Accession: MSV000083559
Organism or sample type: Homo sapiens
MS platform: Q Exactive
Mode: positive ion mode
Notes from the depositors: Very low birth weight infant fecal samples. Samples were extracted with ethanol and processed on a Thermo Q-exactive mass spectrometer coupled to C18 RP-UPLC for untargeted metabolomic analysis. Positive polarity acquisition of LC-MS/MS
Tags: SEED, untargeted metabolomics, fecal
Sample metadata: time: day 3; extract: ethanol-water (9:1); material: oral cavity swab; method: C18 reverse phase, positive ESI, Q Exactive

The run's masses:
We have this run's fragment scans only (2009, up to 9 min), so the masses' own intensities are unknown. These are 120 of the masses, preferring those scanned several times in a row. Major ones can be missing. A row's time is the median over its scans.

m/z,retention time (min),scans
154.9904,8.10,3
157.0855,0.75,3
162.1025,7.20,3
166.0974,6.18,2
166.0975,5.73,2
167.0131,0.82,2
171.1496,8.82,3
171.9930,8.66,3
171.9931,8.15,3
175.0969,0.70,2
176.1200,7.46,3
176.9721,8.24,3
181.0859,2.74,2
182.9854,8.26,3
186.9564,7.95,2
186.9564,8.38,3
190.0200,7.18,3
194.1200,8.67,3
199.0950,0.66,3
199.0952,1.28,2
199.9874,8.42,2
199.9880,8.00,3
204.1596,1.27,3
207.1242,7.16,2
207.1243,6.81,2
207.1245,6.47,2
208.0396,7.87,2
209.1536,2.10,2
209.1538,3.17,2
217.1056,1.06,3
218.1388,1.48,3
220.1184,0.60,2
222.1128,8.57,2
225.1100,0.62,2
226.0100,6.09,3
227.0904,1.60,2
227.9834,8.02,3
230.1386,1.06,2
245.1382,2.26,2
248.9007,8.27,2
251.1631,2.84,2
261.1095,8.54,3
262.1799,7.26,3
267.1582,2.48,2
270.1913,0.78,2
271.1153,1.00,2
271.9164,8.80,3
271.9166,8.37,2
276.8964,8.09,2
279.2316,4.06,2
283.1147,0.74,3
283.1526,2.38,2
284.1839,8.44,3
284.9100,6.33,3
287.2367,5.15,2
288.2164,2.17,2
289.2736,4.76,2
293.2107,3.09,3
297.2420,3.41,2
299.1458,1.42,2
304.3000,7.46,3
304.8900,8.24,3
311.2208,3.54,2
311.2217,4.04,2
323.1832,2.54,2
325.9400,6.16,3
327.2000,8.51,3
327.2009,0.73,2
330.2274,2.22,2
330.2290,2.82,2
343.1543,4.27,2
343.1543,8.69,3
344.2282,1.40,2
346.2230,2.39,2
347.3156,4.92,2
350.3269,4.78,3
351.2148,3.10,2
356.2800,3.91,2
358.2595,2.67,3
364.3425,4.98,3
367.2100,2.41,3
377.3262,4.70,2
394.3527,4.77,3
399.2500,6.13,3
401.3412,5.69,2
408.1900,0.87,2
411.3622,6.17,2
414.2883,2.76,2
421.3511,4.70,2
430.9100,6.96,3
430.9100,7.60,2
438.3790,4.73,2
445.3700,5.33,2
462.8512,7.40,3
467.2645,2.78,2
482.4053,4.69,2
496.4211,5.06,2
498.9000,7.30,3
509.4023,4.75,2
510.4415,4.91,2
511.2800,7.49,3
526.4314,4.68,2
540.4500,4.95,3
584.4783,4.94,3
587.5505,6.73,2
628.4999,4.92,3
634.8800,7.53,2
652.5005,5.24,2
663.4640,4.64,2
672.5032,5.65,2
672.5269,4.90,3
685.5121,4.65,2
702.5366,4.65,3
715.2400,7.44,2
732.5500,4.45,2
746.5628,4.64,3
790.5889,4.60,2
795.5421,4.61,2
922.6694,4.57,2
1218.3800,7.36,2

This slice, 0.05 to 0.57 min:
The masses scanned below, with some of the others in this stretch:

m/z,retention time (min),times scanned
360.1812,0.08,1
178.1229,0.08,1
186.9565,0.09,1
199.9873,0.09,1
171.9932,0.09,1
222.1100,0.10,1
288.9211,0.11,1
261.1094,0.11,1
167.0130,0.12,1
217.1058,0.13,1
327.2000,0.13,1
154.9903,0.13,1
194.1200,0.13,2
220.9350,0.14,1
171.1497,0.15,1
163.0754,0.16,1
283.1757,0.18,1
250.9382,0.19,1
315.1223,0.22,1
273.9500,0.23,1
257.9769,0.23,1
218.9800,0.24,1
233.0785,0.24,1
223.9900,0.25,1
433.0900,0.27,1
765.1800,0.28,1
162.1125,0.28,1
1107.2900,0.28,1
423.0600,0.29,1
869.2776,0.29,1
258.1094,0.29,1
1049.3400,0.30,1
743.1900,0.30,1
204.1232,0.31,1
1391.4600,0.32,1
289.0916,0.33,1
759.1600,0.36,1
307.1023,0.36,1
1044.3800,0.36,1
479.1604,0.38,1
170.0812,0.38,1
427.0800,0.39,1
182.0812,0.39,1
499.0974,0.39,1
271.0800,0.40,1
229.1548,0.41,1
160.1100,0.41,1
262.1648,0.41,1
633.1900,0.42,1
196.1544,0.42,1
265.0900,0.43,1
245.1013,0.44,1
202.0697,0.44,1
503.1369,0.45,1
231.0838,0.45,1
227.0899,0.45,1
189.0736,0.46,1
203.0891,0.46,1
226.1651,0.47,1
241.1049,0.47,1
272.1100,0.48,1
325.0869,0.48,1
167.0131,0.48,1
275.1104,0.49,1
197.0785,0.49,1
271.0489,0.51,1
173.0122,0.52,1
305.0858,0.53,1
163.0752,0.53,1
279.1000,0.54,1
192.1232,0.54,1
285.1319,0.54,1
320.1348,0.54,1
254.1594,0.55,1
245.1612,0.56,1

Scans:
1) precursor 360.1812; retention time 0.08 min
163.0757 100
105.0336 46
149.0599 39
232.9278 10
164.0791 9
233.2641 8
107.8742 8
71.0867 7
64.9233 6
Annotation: [M+NH4]+ of C20H22O5; best candidate, uncertain: Di(propylene glycol) dibenzoate, CC(COCC(C)OC(=O)c1ccccc1)OC(=O)c1ccccc1. Estimated probability 0.60. Class: Benzene and substituted derivatives.
Chance of each structure for C20H22O5 [M+NH4]+:
0.60 Di(propylene glycol) dibenzoate, CC(COCC(C)OC(=O)c1ccccc1)OC(=O)c1ccccc1
0.14 2-(2-benzoyloxypropoxy)propyl benzoate, CC(COC(=O)c1ccccc1)OCC(C)OC(=O)c1ccccc1
0.06 2-(1-benzoyloxypropan-2-yloxy)propyl benzoate, CC(COC(=O)c1ccccc1)OC(C)COC(=O)c1ccccc1
0.04 3-(3-benzoyloxypropoxy)propyl benzoate, O=C(OCCCOCCCOC(=O)c1ccccc1)c1ccccc1
0.16 not listed
Annotated peaks:
105.0336: C7H5O+
149.0599: C9H9O2+
163.0757: C10H11O2+ (C10H15NO3 lost)

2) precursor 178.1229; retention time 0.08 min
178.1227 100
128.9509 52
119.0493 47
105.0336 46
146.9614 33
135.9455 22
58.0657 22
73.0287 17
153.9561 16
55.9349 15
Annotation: The ion is C11H16NO+.

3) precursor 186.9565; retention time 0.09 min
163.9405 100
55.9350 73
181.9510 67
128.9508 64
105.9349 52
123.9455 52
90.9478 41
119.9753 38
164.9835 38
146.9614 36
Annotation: Likely inorganic or metal-containing ion. Estimated probability 0.80.

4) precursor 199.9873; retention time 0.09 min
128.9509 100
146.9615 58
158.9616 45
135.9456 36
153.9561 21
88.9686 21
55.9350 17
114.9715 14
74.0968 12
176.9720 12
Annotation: Likely inorganic or metal-containing ion. Estimated probability 0.80.

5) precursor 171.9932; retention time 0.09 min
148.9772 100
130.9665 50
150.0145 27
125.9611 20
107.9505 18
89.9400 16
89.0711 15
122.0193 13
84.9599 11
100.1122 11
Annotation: Likely inorganic or metal-containing ion. Estimated probability 0.80.

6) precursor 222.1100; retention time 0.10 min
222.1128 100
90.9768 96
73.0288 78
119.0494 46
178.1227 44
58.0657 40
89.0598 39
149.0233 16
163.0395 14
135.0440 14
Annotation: Likely formula C12H15NO3 ([M+H]+, ion C12H16NO3+). Estimated probability 0.87.
Annotated peaks:
58.0657: C3H8N+ (C9H8O3 lost)
73.0288: C3H5O2+ (C9H11NO lost)
119.0494: C8H7O+ (C4H9NO2 lost)
135.0440: C8H7O2+ (C4H9NO lost)
149.0233: C8H5O3+ (C4H11N lost)
163.0395: C9H7O3+ (C3H9N lost)
178.1227: C11H16NO+ (CO2 lost)
222.1128: precursor

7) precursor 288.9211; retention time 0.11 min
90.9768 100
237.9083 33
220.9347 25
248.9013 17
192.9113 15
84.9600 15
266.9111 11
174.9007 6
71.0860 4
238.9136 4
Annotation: Likely inorganic or metal-containing ion. Estimated probability 0.80.

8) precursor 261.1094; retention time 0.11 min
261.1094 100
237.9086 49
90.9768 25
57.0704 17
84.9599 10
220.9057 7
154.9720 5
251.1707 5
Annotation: The ion is C13H18NaO4+. This ion alone may not settle the call.

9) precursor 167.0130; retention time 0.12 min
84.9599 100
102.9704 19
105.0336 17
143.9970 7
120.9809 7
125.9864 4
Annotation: Likely inorganic or metal-containing ion. Estimated probability 0.80.

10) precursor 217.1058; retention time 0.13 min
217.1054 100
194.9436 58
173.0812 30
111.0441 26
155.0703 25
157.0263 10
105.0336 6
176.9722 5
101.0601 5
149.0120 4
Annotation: Fragments with one fitting formula: 155.0703 C8H11O3+, 111.0441 C6H7O2+, 101.0601 C5H9O2+.

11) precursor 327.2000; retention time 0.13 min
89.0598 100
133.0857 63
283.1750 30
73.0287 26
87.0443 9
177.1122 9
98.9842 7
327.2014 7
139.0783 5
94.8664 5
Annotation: [M+H]+ of C14H30O8; best candidate, uncertain: heptaethylene glycol, OCCOCCOCCOCCOCCOCCOCCO. Estimated probability 0.59. Class: Organooxygen compounds.
Chance of each structure for C14H30O8 [M+H]+:
0.59 heptaethylene glycol, OCCOCCOCCOCCOCCOCCOCCO
0.41 not listed
Annotated peaks:
73.0287: C3H5O2+
87.0443: C4H7O2+
89.0598: C4H9O2+
133.0857: C6H13O3+ (C8H18O5 lost)
177.1122: C8H17O4+ (C6H14O4 lost)
283.1750: C12H27O7+ (C2H4O lost)
327.2014: precursor

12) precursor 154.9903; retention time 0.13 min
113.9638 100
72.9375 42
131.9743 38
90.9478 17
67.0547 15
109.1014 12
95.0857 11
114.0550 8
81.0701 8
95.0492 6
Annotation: Likely inorganic or metal-containing ion. Estimated probability 0.80.

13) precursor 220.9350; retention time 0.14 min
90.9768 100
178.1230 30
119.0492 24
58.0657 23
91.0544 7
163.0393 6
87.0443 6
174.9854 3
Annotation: Likely inorganic or metal-containing ion. This scan alone may not settle the call. Estimated probability 0.77.

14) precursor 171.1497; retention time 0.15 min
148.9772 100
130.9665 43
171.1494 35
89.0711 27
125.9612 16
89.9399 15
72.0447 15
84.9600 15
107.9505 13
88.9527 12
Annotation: Tentative composition C9H19N2O+. Some main peaks are unassigned, so the spectrum may be mixed.

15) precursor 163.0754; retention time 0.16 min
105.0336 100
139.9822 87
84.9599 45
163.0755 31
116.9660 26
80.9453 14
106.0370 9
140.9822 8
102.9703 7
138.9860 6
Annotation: The ion is C10H11O2+. Possibly formed in the source. Some main peaks are unassigned, so the spectrum may be mixed.

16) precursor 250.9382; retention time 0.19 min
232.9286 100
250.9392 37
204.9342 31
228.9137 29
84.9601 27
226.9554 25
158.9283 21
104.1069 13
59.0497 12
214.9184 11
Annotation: Likely inorganic or metal-containing ion. Estimated probability 0.80.

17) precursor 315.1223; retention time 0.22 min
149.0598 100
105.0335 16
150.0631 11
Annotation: [M+H]+ of C18H18O5, probably Diethylene glycol dibenzoate, O=C(OCCOCCOC(=O)c1ccccc1)c1ccccc1. Estimated probability 0.84.
Chance of each structure for C18H18O5 [M+H]+:
0.84 Diethylene glycol dibenzoate, O=C(OCCOCCOC(=O)c1ccccc1)c1ccccc1
0.16 not listed
Annotated peaks:
105.0335: C7H5O+ benzoyl
149.0598: C9H9O2+ (*CCOC(=O)c1ccccc1)

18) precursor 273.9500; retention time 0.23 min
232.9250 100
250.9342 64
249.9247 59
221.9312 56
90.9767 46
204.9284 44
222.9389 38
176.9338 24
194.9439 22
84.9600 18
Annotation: Likely inorganic or metal-containing ion. Estimated probability 0.80.

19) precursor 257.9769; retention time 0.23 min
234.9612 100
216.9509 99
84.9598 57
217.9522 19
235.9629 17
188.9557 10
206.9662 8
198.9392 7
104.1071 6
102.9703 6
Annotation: Likely inorganic or metal-containing ion. Estimated probability 0.80.

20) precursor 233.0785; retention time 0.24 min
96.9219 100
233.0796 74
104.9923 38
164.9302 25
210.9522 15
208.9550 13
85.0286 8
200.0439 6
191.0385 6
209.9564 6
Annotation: Tentative composition C11H14NaO4+. This scan alone may not settle the call. Some main peaks are unassigned, so the spectrum may be mixed.

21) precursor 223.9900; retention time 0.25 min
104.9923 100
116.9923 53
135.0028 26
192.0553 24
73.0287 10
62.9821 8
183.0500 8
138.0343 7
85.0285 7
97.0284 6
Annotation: Likely inorganic or metal-containing ion. This scan alone may not settle the call. Estimated probability 0.60.

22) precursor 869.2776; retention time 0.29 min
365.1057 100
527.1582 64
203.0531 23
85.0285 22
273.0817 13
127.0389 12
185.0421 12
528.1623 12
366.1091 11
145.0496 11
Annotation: Fragments with one fitting formula: 127.0389 C6H7O3+, 85.0285 C4H5O2+.

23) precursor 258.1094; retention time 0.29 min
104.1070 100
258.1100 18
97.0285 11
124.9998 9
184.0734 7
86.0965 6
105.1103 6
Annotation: [M]+ of Glycero-3-phosphocholine (C8H21NO6P); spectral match. C[N+](C)(C)CCOP(=O)(O)OCC(O)CO No standard was run, so an isomer is possible.
Annotated peaks:
86.0965: C5H12N+ (C3H9O6P lost)
104.1070: C5H14NO+ (C3H7O5P lost)
124.9998: C2H6O4P+ (C6H15NO2 lost)
184.0734: C5H15NO4P+ (C3H6O2 lost)
258.1100: precursor

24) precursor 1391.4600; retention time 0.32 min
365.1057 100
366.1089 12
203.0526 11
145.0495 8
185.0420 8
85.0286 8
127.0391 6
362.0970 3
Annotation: Fragments with one fitting formula: 127.0391 C6H7O3+, 85.0286 C4H5O2+.

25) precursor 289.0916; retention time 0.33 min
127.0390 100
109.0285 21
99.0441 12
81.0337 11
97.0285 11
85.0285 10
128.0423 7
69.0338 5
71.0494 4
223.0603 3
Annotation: The ion is C12H17O8+. Estimated probability 1.00.
Annotated peaks:
69.0338: C4H5O+
71.0494: C4H7O+
81.0337: C5H5O+
85.0285: C4H5O2+
97.0285: C5H5O2+ (C7H12O6 lost)
99.0441: C5H7O2+ (C7H10O6 lost)
109.0285: C6H5O2+ (C6H12O6 lost)
127.0390: C6H7O3+ (C6H10O5 lost)

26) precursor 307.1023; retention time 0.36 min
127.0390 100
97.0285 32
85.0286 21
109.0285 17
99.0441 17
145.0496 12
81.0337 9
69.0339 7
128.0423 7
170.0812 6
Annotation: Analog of 2-methyl-3-[(2S,3R,4S,5S,6R)-3,4,5-trihydroxy-6-(hydroxymethyl)oxan-2-yl]oxypyran-4-one (Cc1occc(=O)c1OC1OC(CO)C(O)C(O)C1O); mass difference +18.0106, +H2O. That gives C12H19O9+. Treat the relationship as a lead only.
Annotated peaks:
69.0339: C4H5O+
81.0337: C5H5O+
85.0286: C4H5O2+
97.0285: C5H5O2+
99.0441: C5H7O2+
109.0285: C6H5O2+ (C6H14O7 lost)
127.0390: C6H7O3+ (C6H12O6 lost)
145.0496: C6H9O4+ (C6H10O5 lost)

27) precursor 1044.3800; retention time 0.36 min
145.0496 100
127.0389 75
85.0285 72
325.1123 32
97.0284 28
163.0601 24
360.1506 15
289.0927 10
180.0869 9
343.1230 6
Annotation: Fragments with one fitting formula: 97.0284 C5H5O2+, 85.0285 C4H5O2+.

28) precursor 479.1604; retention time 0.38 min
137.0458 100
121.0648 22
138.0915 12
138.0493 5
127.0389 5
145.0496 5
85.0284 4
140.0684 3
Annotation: Fragments with one fitting formula: 138.0915 C8H12NO+, 137.0458 C5H5N4O+, 121.0648 C8H9O+.

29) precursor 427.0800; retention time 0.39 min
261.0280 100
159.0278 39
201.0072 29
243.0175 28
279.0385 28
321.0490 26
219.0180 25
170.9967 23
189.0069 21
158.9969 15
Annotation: Tentative composition C24H20NaO2S2+. This ion alone may not settle the call. Some main peaks are unassigned, so the spectrum may be mixed.

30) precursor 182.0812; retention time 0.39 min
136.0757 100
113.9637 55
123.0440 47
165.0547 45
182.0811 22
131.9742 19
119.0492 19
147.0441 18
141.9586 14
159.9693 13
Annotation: [M+H]+ of C9H11NO3; best candidate, uncertain: Tyrosine, NC(Cc1ccc(O)cc1)C(=O)O. Estimated probability 0.67.
Chance of each structure for C9H11NO3 [M+H]+:
0.67 Tyrosine, NC(Cc1ccc(O)cc1)C(=O)O
0.33 not listed
Annotated peaks:
119.0492: C8H7O+ (CH5NO2 lost)
123.0440: C7H7O2+ (C2H5NO lost)
136.0757: C8H10NO+ (CH2O2 lost)
147.0441: C9H7O2+ (H2O + NH3 lost)
165.0547: C9H9O3+ (NH3 lost)
182.0811: precursor

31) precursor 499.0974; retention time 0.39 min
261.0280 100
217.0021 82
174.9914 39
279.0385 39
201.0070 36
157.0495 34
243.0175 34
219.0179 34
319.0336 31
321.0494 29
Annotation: Candidate ion formulas, none certain: C14H29O15P2+, score 0.54; C19H25NaO12P+, score 0.24. If right, neutral C14H28O15P2, [M+H]+. Assuming C14H29O15P2+: assigned ions: 321.0494 C8H19O9P2+, 319.0336 C8H17O9P2+, 279.0385 C6H17O8P2+, 261.0280 C6H15O7P2+, 243.0175 C6H13O6P2+, 219.0179 C4H13O6P2+, 217.0021 C4H11O6P2+, 201.0070 C4H11O5P2+, 174.9914 C2H9O5P2+, 157.0495 C7H9O4+. Mass differences fit C6H12O6 to 319.0336, C12H20O10 to 174.9914.

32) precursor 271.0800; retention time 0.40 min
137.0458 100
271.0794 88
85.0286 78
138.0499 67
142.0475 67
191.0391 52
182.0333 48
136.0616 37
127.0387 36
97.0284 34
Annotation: Fragments with one fitting formula: 137.0458 C5H5N4O+, 97.0284 C5H5O2+, 85.0286 C4H5O2+.

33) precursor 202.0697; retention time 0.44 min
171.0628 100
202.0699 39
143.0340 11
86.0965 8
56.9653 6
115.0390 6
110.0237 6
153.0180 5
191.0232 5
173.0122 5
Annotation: Fragments with one fitting formula: 115.0390 C5H7O3+, 110.0237 C5H4NO2+.

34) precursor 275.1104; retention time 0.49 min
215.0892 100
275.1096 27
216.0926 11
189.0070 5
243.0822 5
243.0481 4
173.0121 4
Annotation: Likely formula C10H20O7 ([M+Na]+, ion C10H20NaO7+). Estimated probability 0.93.
Annotated peaks:
215.0892: C8H16NaO5+ (C2H4O2 lost)
275.1096: precursor

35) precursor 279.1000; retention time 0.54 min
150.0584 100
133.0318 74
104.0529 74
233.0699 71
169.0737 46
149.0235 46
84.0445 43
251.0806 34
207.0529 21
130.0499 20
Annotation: Likely gamma-Glutamylmethionine, CSCCC(NC(=O)CCC(N)C(=O)O)C(=O)O or a close isomer (C10H18N2O5S, [M+H]+). Estimated probability 0.80. Class: Carboxylic acids and derivatives.
Chance of each structure for C10H18N2O5S [M+H]+:
0.35 gamma-Glutamylmethionine, CSCCC(NC(=O)CCC(N)C(=O)O)C(=O)O
0.65 not listed
Annotated peaks:
84.0445: C4H6NO+ (C6H13NO4S lost)
104.0529: C4H10NS+ (C6H9NO5 lost)
130.0499: C5H8NO3+ (C5H11NO2S lost)
133.0318: C5H9O2S+ (C5H10N2O3 lost)
149.0235: C8H5O3+
150.0584: C5H12NO2S+ (C5H7NO3 lost)
169.0737: C8H11NO3+•

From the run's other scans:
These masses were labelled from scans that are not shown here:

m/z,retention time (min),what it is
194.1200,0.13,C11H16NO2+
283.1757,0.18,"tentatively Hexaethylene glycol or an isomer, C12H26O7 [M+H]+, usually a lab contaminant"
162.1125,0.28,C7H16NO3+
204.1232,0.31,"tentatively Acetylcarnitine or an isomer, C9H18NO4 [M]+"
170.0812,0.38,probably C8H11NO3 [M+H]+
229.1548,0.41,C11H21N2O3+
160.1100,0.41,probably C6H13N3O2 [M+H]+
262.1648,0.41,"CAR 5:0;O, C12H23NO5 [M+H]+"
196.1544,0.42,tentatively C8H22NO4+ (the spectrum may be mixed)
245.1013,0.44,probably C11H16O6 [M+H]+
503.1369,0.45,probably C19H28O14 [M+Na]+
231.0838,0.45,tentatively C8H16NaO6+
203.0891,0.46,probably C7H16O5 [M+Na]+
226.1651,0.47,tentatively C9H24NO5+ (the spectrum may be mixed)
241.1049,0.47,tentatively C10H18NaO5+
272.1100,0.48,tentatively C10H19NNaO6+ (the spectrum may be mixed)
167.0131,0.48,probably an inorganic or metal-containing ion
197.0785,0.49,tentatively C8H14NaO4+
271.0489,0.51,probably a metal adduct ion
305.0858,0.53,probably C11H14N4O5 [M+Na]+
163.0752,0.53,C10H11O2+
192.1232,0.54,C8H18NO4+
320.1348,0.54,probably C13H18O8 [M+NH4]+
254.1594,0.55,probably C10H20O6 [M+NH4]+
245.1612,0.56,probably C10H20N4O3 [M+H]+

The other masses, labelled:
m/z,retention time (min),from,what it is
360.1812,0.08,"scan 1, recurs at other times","tentatively Di(propylene glycol) dibenzoate, C20H22O5 [M+NH4]+, usually a lab contaminant (perhaps background, or a peak's tail)"
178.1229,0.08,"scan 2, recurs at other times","probably C11H16NO+ (perhaps background, or a peak's tail)"
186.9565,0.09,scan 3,probably an inorganic or metal-containing ion
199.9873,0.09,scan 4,probably an inorganic or metal-containing ion
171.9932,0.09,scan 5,probably an inorganic or metal-containing ion
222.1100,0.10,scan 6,probably C12H15NO3 [M+H]+
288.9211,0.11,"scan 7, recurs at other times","probably an inorganic or metal-containing ion (perhaps background, or a peak's tail)"
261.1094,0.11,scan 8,probably C13H18NaO4+
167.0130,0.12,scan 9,probably an inorganic or metal-containing ion
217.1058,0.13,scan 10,not assigned
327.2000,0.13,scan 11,"tentatively heptaethylene glycol, C14H30O8 [M+H]+, usually a lab contaminant"
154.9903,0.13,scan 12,probably an inorganic or metal-containing ion
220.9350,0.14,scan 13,probably an inorganic or metal-containing ion
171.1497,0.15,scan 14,tentatively C9H19N2O+ (the spectrum may be mixed)
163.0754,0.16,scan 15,probably C10H11O2+ (the spectrum may be mixed)
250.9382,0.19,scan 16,probably an inorganic or metal-containing ion
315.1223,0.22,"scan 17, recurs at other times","likely Diethylene glycol dibenzoate, C18H18O5 [M+H]+, usually a lab contaminant (perhaps background, or a peak's tail)"
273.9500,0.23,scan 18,probably an inorganic or metal-containing ion
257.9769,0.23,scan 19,probably an inorganic or metal-containing ion
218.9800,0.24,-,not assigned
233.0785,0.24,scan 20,tentatively C11H14NaO4+ (the spectrum may be mixed)
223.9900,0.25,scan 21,probably an inorganic or metal-containing ion
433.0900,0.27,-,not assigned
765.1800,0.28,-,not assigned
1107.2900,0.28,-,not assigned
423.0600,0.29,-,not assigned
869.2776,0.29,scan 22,not assigned
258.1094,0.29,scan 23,"putatively Glycero-3-phosphocholine, C8H21NO6P [M]+"
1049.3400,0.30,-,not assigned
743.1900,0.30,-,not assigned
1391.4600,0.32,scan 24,not assigned
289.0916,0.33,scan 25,C12H17O8+
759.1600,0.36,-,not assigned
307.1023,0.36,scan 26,C12H19O9+
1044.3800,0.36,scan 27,not assigned
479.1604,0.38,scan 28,not assigned
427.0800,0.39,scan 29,tentatively C24H20NaO2S2+ (the spectrum may be mixed)
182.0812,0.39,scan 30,"tentatively Tyrosine, C9H11NO3 [M+H]+"
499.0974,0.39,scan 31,not assigned
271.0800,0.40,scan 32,not assigned
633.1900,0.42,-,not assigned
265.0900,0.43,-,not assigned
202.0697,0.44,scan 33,not assigned
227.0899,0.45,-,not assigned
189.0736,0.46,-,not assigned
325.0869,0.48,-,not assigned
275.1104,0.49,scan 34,probably C10H20O7 [M+Na]+
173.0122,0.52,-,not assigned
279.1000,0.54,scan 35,"likely gamma-Glutamylmethionine or an isomer, C10H18N2O5S [M+H]+"
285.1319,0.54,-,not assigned